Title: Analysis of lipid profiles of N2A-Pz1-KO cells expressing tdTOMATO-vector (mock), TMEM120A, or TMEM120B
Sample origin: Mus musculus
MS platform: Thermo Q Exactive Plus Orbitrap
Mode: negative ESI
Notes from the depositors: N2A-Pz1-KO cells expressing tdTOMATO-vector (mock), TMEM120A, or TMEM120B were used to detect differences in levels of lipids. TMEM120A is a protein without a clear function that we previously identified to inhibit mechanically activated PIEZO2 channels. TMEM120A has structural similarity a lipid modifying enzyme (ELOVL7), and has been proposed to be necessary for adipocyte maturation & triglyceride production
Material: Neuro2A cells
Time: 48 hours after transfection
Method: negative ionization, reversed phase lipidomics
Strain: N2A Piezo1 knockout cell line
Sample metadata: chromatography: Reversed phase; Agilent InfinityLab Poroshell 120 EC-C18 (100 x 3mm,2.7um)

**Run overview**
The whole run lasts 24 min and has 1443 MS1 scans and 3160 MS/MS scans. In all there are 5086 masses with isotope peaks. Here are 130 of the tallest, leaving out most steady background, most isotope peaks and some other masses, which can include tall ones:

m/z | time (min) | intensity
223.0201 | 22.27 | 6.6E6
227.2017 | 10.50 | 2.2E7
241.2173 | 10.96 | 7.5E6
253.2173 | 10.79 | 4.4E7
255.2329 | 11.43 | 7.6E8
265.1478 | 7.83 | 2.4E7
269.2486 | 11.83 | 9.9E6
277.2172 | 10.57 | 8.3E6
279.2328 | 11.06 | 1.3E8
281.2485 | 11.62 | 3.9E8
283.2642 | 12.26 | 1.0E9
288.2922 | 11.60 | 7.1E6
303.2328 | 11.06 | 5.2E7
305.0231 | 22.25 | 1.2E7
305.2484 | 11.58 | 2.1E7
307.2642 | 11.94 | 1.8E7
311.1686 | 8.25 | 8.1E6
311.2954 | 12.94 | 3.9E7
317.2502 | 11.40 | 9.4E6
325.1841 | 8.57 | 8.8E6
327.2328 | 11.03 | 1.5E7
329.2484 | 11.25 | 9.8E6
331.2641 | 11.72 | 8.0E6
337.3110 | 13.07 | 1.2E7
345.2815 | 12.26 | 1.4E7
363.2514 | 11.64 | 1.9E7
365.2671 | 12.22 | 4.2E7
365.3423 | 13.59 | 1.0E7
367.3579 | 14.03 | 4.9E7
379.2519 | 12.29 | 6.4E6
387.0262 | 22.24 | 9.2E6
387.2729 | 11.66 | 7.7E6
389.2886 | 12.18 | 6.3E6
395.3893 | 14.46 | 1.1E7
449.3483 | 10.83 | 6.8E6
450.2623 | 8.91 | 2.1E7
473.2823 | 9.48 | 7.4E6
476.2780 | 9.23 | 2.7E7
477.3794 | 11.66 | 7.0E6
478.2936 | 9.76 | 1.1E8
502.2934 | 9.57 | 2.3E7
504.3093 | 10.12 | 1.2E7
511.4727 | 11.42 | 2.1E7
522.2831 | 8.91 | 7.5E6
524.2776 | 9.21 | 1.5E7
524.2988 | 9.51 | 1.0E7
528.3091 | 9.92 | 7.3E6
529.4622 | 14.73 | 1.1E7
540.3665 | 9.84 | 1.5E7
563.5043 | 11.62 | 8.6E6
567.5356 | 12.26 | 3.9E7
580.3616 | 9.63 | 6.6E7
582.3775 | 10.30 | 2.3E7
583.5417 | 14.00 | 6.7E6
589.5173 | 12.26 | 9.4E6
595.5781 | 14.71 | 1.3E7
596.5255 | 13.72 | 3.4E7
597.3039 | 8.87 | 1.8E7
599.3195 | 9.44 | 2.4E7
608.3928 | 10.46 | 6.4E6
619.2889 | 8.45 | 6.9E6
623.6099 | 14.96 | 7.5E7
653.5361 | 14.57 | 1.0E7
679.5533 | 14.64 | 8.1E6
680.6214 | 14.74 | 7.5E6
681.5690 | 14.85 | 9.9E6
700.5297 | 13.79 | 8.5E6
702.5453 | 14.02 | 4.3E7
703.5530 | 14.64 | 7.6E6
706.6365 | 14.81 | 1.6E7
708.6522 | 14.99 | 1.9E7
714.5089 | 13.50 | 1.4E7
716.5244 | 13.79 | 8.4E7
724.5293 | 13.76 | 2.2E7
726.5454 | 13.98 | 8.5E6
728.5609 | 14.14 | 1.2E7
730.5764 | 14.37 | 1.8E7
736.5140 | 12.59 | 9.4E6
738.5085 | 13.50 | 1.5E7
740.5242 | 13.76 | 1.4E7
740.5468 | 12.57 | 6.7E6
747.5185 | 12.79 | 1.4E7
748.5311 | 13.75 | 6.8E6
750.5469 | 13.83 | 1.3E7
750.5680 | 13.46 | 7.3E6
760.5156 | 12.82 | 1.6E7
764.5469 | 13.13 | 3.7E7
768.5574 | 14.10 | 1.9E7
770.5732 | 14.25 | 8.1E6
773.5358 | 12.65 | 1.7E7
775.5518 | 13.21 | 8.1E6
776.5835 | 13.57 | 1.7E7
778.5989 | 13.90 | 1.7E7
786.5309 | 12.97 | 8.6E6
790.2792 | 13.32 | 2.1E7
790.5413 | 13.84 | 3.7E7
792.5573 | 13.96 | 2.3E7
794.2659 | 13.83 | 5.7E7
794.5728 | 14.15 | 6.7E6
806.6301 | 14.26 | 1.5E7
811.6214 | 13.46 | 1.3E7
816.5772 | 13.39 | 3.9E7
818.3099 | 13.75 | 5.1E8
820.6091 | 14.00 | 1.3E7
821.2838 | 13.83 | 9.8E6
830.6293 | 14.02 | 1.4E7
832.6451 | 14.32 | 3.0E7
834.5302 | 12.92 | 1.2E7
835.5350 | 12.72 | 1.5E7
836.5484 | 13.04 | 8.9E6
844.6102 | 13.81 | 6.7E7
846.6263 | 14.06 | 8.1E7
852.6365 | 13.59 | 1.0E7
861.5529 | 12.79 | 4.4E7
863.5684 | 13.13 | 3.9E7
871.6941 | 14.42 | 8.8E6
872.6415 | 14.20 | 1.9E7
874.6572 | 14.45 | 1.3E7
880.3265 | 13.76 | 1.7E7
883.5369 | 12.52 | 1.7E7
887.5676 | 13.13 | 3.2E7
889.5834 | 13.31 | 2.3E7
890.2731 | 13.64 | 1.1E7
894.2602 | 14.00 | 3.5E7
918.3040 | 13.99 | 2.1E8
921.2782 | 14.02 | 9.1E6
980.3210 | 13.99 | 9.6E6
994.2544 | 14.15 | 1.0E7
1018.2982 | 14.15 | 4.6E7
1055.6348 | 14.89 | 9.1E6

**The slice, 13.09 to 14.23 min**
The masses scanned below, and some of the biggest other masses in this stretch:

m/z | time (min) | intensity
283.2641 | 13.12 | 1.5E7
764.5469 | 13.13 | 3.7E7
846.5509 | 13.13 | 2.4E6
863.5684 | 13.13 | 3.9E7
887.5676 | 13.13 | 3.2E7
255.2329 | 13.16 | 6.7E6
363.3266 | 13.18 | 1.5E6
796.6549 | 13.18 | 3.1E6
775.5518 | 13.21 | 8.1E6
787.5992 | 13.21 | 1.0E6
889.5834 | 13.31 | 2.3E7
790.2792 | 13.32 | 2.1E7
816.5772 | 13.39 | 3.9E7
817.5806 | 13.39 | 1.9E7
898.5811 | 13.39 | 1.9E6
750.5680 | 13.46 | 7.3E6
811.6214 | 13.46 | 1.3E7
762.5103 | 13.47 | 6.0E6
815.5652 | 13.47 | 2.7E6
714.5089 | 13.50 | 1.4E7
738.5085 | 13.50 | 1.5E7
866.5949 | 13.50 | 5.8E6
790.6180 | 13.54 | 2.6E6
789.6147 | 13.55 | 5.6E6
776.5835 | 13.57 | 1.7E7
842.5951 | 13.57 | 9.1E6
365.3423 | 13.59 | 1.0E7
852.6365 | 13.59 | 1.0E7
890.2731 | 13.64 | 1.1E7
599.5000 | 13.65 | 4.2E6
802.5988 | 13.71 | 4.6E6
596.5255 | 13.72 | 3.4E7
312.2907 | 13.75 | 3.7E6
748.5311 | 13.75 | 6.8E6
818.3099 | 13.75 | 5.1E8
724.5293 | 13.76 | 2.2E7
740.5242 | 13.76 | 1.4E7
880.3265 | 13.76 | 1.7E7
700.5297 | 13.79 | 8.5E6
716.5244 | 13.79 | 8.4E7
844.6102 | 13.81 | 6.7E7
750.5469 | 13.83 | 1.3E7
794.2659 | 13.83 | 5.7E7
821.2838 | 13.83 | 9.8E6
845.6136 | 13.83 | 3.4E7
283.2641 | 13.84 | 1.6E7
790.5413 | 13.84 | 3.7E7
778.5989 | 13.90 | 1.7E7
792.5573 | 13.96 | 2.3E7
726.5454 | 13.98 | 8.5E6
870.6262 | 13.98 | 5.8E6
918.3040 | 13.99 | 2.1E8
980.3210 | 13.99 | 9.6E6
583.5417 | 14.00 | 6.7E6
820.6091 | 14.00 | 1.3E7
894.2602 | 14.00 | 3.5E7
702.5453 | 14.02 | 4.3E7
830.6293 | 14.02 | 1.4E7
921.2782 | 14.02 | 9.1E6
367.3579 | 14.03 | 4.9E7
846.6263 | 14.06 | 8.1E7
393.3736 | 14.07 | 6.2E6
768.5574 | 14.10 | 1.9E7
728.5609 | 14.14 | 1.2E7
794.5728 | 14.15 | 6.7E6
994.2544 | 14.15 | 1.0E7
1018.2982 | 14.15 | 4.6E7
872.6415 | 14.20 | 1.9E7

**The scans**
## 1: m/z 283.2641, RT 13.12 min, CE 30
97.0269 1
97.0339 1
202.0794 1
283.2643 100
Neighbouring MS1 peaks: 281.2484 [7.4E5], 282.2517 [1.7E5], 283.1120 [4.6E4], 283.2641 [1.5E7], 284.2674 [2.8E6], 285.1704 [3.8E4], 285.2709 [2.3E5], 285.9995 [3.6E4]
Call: Ion formula probably C18H35O2-. May be an in-source fragment.

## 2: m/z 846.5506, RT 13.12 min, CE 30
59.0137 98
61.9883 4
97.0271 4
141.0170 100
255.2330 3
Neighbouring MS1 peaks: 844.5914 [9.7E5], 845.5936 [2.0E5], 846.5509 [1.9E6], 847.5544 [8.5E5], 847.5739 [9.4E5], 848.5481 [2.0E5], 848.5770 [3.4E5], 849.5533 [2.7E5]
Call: Ion formula probably C44H81NO12P-. Another ion of the same compound would help confirm this. Some main peaks are unassigned, so the spectrum may be mixed.

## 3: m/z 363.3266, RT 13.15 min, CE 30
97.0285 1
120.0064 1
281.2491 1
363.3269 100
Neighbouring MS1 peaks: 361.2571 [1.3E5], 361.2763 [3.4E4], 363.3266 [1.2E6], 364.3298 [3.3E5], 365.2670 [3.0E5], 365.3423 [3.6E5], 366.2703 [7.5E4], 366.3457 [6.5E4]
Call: Ion formula probably C24H43O2-.
Candidates for C24H44O2 [M-H]-, with the chance of each:
- cyclohexyl (Z)-octadec-9-enoate, CCCCCCCCC=CCCCCCCCC(=O)OC1CCCCC1: 20%
- cyclohexyl octadec-6-enoate, CCCCCCCCCCCC=CCCCCC(=O)OC1CCCCC1: 4%
- cyclohexyl octadec-11-enoate, CCCCCCC=CCCCCCCCCCC(=O)OC1CCCCC1: 4%
- other: 72%
Fragment ions:
- 97.0285 C5H5O2-
- 281.2491 C18H33O2- (C6H10 lost)
- 363.3269 C24H43O2- (precursor)

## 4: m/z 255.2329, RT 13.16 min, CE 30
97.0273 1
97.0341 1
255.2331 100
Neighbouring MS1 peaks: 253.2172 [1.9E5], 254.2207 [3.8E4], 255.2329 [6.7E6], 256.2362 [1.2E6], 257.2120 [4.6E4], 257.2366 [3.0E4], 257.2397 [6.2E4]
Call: Composition C16H31O2-; not identified further. May be an in-source fragment.

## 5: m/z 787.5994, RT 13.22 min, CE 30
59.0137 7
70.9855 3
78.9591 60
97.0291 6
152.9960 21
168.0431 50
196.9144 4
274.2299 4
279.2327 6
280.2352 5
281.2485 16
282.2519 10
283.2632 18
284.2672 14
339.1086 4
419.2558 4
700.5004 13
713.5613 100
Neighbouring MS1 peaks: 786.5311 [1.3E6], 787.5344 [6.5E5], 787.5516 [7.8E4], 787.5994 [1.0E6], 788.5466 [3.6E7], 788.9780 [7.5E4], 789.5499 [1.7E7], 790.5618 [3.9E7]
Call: Likely the lipid SM 36:2;O2 (C41H81N2O6P, [M+CH3COO]-).
Fragment ions:
- 59.0137 C2H3O2-
- 78.9591 O3P-
- 97.0291 C5H5O2-
- 152.9960 C3H6O5P-
- 168.0431 C4H11NO4P-
- 279.2327 C18H31O2-
- 281.2485 C18H33O2-
- 283.2632 C18H35O2-
- 700.5004 C39H73O8P-•
- 713.5613 C40H78N2O6P- (C3H6O2 lost)

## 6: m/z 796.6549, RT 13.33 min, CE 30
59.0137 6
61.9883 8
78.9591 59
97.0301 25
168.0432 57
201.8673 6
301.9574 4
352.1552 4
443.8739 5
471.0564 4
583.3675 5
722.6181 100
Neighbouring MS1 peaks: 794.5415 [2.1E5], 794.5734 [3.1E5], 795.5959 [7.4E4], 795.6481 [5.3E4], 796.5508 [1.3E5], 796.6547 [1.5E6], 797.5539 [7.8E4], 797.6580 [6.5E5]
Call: By mass alone: 97.0301 C5H5O2-, 59.0137 C2H3O2-. Formula: undetermined. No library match.

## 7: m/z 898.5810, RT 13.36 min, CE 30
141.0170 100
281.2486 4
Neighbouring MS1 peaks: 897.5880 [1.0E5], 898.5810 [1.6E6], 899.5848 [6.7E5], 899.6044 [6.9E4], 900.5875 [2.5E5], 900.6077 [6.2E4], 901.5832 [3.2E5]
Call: Ion formula probably C48H85NO12P-. Another ion of the same compound would help confirm this. Some main peaks are unassigned, so the spectrum may be mixed.

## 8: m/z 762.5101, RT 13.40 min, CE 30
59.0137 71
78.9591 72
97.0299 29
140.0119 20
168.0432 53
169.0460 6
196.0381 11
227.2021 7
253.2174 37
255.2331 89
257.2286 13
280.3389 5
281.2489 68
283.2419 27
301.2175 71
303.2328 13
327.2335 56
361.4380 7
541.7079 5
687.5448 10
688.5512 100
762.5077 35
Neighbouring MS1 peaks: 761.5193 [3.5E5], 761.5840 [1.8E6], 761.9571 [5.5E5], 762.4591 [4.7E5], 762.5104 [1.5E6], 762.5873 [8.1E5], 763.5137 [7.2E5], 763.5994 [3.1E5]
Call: Composition C43H73NO8P-; not identified further. Likely class: Glycerophospholipids. The spectrum may be mixed.
Fragment ions:
- 59.0137 C2H3O2-
- 78.9591 O3P-
- 97.0299 C5H5O2-
- 140.0119 C2H7NO4P-
- 168.0432 C4H11NO4P-
- 196.0381 C5H11NO5P-
- 227.2021 C14H27O2-
- 253.2174 C16H29O2-
- 255.2331 C16H31O2-
- 257.2286 C19H29-
- 281.2489 C18H33O2-
- 283.2419 C21H31-
- 301.2175 C20H29O2-
- 303.2328 C20H31O2-
- 327.2335 C22H31O2-
- 762.5077 C43H73NO8P- (precursor)

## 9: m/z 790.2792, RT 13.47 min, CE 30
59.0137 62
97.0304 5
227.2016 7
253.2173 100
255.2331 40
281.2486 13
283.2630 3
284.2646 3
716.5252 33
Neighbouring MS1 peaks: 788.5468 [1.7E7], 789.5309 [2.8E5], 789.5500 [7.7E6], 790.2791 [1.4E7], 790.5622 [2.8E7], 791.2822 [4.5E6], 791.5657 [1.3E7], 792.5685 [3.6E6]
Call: By mass alone: 97.0304 C5H5O2-, 59.0137 C2H3O2-. Formula: undetermined. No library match. The spectrum may be mixed.

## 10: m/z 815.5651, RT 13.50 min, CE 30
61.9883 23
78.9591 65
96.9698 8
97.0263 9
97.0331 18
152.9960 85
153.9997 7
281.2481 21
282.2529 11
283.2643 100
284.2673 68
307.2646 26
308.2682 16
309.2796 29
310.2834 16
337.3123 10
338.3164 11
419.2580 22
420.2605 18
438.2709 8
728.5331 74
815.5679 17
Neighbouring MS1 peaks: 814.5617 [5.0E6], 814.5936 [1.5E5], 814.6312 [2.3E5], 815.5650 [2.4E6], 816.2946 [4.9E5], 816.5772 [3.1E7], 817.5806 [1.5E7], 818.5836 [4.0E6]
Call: Composition C44H81NO10P-; not identified further. What was isolated is the M+1 isotope of that ion.

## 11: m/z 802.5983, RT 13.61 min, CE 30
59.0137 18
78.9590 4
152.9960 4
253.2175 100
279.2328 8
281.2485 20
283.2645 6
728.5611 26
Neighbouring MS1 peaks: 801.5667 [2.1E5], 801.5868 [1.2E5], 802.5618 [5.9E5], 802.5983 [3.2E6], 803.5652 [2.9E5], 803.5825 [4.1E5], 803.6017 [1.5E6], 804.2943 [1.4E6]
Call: Likely the lipid PC O-34:2 (C42H82NO7P, [M+CH3COO]-).
Fragment ions:
- 59.0137 C2H3O2-
- 78.9590 O3P-
- 152.9960 C3H6O5P-
- 253.2175 C16H29O2-
- 279.2328 C18H31O2-
- 281.2485 C18H33O2-
- 283.2645 C18H35O2-
- 728.5611 C41H79NO7P- (C3H6O2 lost)

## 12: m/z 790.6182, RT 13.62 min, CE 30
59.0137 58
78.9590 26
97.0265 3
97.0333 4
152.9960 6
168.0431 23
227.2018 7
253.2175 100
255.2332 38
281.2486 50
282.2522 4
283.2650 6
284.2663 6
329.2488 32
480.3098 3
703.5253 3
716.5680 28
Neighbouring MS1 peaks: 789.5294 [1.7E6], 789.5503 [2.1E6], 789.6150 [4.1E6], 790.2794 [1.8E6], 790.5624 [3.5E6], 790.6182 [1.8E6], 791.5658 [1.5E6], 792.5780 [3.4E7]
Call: Likely the lipid SM 36:1;O2 (C41H83N2O6P, [M+CH3COO]-). What was isolated is the M+1 isotope of that ion. The spectrum may be mixed.

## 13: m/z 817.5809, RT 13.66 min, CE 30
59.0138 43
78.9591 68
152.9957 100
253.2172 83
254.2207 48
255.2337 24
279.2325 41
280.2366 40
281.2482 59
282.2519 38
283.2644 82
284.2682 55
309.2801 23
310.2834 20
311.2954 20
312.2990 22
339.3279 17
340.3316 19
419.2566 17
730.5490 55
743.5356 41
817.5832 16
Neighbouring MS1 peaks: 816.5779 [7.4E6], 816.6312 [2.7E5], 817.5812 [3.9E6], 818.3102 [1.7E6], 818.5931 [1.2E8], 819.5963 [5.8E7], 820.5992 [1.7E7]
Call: Likely the lipid PS 38:1 (C44H84NO10P, [M-H]-). What was isolated is the M+1 isotope of that ion.

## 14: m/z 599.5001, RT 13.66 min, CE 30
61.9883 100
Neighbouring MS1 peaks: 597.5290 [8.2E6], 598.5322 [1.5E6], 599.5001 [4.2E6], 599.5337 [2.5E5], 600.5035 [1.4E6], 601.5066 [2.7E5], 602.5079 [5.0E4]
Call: Formula candidates: C34H67N2O6- 0.38. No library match.

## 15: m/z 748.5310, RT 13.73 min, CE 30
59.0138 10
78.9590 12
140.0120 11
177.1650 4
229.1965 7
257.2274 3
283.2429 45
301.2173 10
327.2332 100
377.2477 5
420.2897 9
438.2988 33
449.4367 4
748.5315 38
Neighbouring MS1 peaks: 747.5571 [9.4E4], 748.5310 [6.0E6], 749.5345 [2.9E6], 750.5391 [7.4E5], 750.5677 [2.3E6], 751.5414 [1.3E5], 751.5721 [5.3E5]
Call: A weak lead: PE O-38:6, C43H76NO7P, [M-H]-.
Fragment ions:
- 59.0138 C2H3O2-
- 78.9590 O3P-
- 140.0120 C2H7NO4P-
- 229.1965 C17H25-
- 283.2429 C21H31-
- 301.2173 C20H29O2-
- 327.2332 C22H31O2-
- 420.2897 C21H43NO5P-
- 449.4367 C30H57O2-
- 748.5315 C43H75NO7P- (precursor)

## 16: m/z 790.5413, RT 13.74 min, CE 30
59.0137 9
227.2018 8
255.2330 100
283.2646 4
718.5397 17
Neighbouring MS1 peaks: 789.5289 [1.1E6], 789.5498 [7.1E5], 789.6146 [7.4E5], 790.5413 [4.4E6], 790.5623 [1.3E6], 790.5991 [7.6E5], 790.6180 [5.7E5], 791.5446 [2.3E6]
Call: Likely formula C45H78NO8P ([M-H]-, ion C45H77NO8P-). Likely class: Glycerophospholipids.
Candidates for C45H78NO8P [M-H]-, with the chance of each:
- PE-NMe2(22:6(4Z,7Z,10Z,13Z,16Z,19Z)/16:0), CCC=CCC=CCC=CCC=CCC=CCC=CCCC(=O)OCC(COP(=O)(O)OCCN(C)C)OC(=O)CCCCCCCCCCCCCCC: 18%
- PE-NMe2(16:0/22:6(4Z,7Z,10Z,13Z,16Z,19Z)), CCC=CCC=CCC=CCC=CCC=CCC=CCCC(=O)OC(COC(=O)CCCCCCCCCCCCCCC)COP(=O)(O)OCCN(C)C: 13%
- PE-NMe2(20:5(5Z,8Z,11Z,14Z,17Z)/18:1(9Z)), CCC=CCC=CCC=CCC=CCC=CCCCC(=O)OCC(COP(=O)(O)OCCN(C)C)OC(=O)CCCCCCCC=CCCCCCCCC: 6%
- PE-NMe2(18:1(11Z)/20:5(5Z,8Z,11Z,14Z,17Z)), CCC=CCC=CCC=CCC=CCC=CCCCC(=O)OC(COC(=O)CCCCCCCCCC=CCCCCCC)COP(=O)(O)OCCN(C)C: 4%
- other: 59%
Fragment ions:
- 59.0137 C2H3O2-
- 227.2018 C14H27O2-
- 255.2330 C16H31O2-

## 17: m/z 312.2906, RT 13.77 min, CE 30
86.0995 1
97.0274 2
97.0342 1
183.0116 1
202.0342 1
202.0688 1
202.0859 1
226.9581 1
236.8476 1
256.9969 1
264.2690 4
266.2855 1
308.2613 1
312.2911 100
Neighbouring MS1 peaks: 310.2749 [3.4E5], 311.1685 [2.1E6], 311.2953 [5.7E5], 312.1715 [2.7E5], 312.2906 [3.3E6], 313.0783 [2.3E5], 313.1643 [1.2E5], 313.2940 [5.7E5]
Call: Ion formula probably C19H38NO2-.

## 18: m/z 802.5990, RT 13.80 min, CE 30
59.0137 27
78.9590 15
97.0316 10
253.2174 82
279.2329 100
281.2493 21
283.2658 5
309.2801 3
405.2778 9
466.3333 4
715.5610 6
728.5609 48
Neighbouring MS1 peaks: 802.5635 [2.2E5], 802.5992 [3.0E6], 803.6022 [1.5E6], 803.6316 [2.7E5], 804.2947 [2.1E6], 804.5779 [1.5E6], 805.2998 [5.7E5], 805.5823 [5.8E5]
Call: Likely the lipid PC O-34:2 (C42H82NO7P, [M+CH3COO]-).
Fragment ions:
- 59.0137 C2H3O2-
- 78.9590 O3P-
- 253.2174 C16H29O2-
- 279.2329 C18H31O2-
- 281.2493 C18H33O2-
- 283.2658 C18H35O2-
- 466.3333 C23H49NO6P-
- 728.5609 C41H79NO7P- (C3H6O2 lost)

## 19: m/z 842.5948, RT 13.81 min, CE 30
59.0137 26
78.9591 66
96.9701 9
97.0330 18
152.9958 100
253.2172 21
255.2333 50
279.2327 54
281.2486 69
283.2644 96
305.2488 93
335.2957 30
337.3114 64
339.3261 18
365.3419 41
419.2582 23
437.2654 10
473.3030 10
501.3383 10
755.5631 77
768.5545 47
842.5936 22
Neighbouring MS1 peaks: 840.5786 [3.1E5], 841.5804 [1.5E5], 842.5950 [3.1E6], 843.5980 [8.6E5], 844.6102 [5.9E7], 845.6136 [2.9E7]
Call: Ion formula probably C46H85NO10P-.
Fragment ions:
- 59.0137 C2H3O2-
- 78.9591 O3P-
- 96.9701 H2O4P-
- 152.9958 C3H6O5P-
- 253.2172 C16H29O2-
- 255.2333 C16H31O2-
- 279.2327 C18H31O2-
- 281.2486 C18H33O2-
- 283.2644 C18H35O2-
- 305.2488 C20H33O2-
- 335.2957 C22H39O2-
- 337.3114 C22H41O2-
- 339.3261 C22H43O2-
- 365.3419 C24H45O2-
- 437.2654 C21H42O7P-
- 473.3030 C25H46O6P-
- 501.3383 C27H50O6P-
- 768.5545 C43H79NO8P- (C3H6O2 lost)
- 842.5936 C46H85NO10P- (precursor)

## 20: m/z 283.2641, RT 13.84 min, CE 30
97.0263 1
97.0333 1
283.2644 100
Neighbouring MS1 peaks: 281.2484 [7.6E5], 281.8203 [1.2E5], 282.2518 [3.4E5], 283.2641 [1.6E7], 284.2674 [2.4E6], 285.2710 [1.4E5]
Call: Ion formula probably C18H35O2-. May be an in-source fragment.

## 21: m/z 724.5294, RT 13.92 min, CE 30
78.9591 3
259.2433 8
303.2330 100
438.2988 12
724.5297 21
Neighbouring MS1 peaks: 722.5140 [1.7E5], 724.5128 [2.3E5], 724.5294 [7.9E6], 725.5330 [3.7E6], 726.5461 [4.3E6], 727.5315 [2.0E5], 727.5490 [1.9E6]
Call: Likely formula C41H76NO7P ([M-H]-, ion C41H75NO7P-). Likely class: Glycerophospholipids.
Fragment ions:
- 259.2433 C19H31-
- 303.2330 C20H31O2-
- 438.2988 C21H45NO6P-
- 724.5297 C41H75NO7P- (precursor)

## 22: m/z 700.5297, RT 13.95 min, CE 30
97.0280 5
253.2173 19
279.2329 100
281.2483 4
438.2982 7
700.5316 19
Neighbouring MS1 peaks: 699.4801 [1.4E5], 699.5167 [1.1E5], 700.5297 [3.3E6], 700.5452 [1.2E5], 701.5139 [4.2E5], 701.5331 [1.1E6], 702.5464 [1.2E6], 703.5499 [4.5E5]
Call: Likely formula C39H76NO7P ([M-H]-, ion C39H75NO7P-).
Fragment ions:
- 253.2173 C16H29O2-
- 279.2329 C18H31O2-
- 438.2982 C21H45NO6P-
- 700.5316 C39H75NO7P- (precursor)

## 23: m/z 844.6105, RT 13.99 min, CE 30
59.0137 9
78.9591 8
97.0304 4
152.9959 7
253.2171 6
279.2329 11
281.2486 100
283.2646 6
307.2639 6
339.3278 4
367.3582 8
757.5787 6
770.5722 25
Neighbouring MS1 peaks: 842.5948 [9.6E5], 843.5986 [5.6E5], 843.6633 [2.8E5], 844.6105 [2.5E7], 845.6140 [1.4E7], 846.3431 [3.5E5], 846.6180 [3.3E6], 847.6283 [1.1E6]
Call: phosphatidylcholine; PC 18:1_18:1; C44H84NO8P; [M+CH3COO]-.
Fragment ions:
- 59.0137 C2H3O2-
- 78.9591 O3P-
- 97.0304 C5H5O2-
- 152.9959 C3H6O5P-
- 253.2171 C16H29O2-
- 279.2329 C18H31O2-
- 281.2486 C18H33O2-
- 283.2646 C18H35O2-
- 307.2639 C20H35O2-
- 339.3278 C22H43O2-
- 367.3582 C24H47O2-
- 770.5722 C43H81NO8P- (C3H6O2 lost)

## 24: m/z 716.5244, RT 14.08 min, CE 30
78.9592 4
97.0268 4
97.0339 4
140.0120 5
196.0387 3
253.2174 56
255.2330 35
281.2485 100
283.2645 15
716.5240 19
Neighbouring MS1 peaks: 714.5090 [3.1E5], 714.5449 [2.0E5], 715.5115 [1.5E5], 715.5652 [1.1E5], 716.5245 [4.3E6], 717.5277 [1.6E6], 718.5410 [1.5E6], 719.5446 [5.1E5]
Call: Level 3: PE 34:1 | C39H76NO8P | [M-H]-. Sum composition; the individual chains are not resolved.
Fragment ions:
- 140.0120 C2H7NO4P-
- 253.2174 C16H29O2-
- 255.2330 C16H31O2-
- 281.2485 C18H33O2-
- 283.2645 C18H35O2-
- 716.5240 C39H75NO8P- (precursor)

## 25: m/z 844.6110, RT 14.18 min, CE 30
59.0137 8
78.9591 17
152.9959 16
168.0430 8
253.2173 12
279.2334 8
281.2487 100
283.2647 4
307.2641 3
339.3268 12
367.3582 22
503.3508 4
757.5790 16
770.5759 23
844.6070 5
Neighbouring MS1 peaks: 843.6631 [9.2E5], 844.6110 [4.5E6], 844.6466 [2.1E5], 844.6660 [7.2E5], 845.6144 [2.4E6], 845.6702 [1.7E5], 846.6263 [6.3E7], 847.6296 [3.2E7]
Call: Composition C46H87NO10P-; not identified further.
Fragment ions:
- 59.0137 C2H3O2-
- 78.9591 O3P-
- 152.9959 C3H6O5P-
- 168.0430 C4H11NO4P-
- 253.2173 C16H29O2-
- 279.2334 C18H31O2-
- 281.2487 C18H33O2-
- 283.2647 C18H35O2-
- 339.3268 C22H43O2-
- 367.3582 C24H47O2-
- 844.6070 C46H87NO10P- (precursor)

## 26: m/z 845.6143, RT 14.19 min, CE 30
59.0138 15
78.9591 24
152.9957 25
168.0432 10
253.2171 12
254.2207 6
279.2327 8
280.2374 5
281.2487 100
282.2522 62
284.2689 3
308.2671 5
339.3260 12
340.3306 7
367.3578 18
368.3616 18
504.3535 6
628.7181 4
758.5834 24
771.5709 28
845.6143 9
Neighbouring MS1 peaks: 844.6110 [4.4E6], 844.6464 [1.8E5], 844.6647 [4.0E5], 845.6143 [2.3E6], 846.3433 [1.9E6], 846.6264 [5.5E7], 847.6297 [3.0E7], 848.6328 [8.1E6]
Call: Likely the lipid PS 40:1 (C46H88NO10P, [M-H]-). What was isolated is the M+1 isotope of that ion.

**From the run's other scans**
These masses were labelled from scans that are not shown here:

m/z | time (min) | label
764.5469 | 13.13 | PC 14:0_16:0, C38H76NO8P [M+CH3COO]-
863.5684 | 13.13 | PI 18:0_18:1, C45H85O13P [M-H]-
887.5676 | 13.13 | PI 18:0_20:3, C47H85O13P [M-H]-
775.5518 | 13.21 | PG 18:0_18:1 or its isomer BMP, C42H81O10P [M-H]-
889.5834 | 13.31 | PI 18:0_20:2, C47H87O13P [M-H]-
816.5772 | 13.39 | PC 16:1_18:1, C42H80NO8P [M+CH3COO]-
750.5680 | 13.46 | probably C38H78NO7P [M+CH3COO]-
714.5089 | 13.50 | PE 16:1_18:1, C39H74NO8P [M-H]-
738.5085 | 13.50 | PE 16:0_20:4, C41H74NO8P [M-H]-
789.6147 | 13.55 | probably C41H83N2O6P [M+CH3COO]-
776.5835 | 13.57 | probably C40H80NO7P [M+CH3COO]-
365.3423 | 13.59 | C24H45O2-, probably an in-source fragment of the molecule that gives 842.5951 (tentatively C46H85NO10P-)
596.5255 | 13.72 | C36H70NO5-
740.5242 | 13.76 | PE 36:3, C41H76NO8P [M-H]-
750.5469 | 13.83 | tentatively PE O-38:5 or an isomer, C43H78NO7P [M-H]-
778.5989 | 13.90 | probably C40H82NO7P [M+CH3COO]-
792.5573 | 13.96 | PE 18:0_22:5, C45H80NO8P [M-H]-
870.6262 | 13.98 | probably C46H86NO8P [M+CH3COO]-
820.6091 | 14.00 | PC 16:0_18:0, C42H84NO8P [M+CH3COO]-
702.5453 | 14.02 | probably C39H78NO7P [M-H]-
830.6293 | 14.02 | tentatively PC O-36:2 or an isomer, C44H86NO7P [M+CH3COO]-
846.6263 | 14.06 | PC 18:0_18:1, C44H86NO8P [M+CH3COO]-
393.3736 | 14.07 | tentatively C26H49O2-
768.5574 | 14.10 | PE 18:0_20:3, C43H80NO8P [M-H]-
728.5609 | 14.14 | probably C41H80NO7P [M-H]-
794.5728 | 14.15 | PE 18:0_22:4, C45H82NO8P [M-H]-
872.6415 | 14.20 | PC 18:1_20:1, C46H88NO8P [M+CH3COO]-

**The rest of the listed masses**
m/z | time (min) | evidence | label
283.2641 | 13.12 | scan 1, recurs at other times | tentatively C18H35O2- (perhaps background, or a peak's tail)
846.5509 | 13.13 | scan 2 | tentatively C44H81NO12P- (the spectrum may be mixed)
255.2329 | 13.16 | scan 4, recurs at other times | probably C16H31O2- (perhaps background, or a peak's tail)
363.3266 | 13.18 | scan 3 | tentatively C24H43O2-
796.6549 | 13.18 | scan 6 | unknown
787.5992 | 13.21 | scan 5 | likely SM 36:2;O2, C41H81N2O6P [M+CH3COO]-
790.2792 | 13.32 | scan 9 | unknown
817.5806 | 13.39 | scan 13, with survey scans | probably an isotope peak of 816.5772
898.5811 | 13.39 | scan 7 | tentatively C48H85NO12P- (the spectrum may be mixed)
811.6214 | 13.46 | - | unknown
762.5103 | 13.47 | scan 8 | C43H73NO8P- (the spectrum may be mixed)
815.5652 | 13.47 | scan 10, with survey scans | probably an isotope peak of 814.5619
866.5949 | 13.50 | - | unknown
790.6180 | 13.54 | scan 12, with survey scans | probably an isotope peak of 789.6147
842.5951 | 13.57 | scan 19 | tentatively C46H85NO10P-
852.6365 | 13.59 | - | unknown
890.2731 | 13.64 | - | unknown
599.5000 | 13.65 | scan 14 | unknown
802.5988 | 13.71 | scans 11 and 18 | likely PC O-34:2, C42H82NO7P [M+CH3COO]-
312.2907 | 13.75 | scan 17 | tentatively C19H38NO2-
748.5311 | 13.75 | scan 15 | tentatively PE O-38:6, C43H76NO7P [M-H]-
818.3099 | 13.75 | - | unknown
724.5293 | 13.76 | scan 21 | probably C41H76NO7P [M-H]-
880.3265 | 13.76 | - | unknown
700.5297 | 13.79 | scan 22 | probably C39H76NO7P [M-H]-
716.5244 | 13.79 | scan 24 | PE 34:1, C39H76NO8P [M-H]-
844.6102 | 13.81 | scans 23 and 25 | PC 18:1_18:1, C44H84NO8P [M+CH3COO]-
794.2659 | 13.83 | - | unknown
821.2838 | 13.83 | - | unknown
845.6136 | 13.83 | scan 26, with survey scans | probably an isotope peak of 844.6102
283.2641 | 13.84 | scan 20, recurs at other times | tentatively C18H35O2- (perhaps background, or a peak's tail)
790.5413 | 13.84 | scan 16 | probably C45H78NO8P [M-H]-
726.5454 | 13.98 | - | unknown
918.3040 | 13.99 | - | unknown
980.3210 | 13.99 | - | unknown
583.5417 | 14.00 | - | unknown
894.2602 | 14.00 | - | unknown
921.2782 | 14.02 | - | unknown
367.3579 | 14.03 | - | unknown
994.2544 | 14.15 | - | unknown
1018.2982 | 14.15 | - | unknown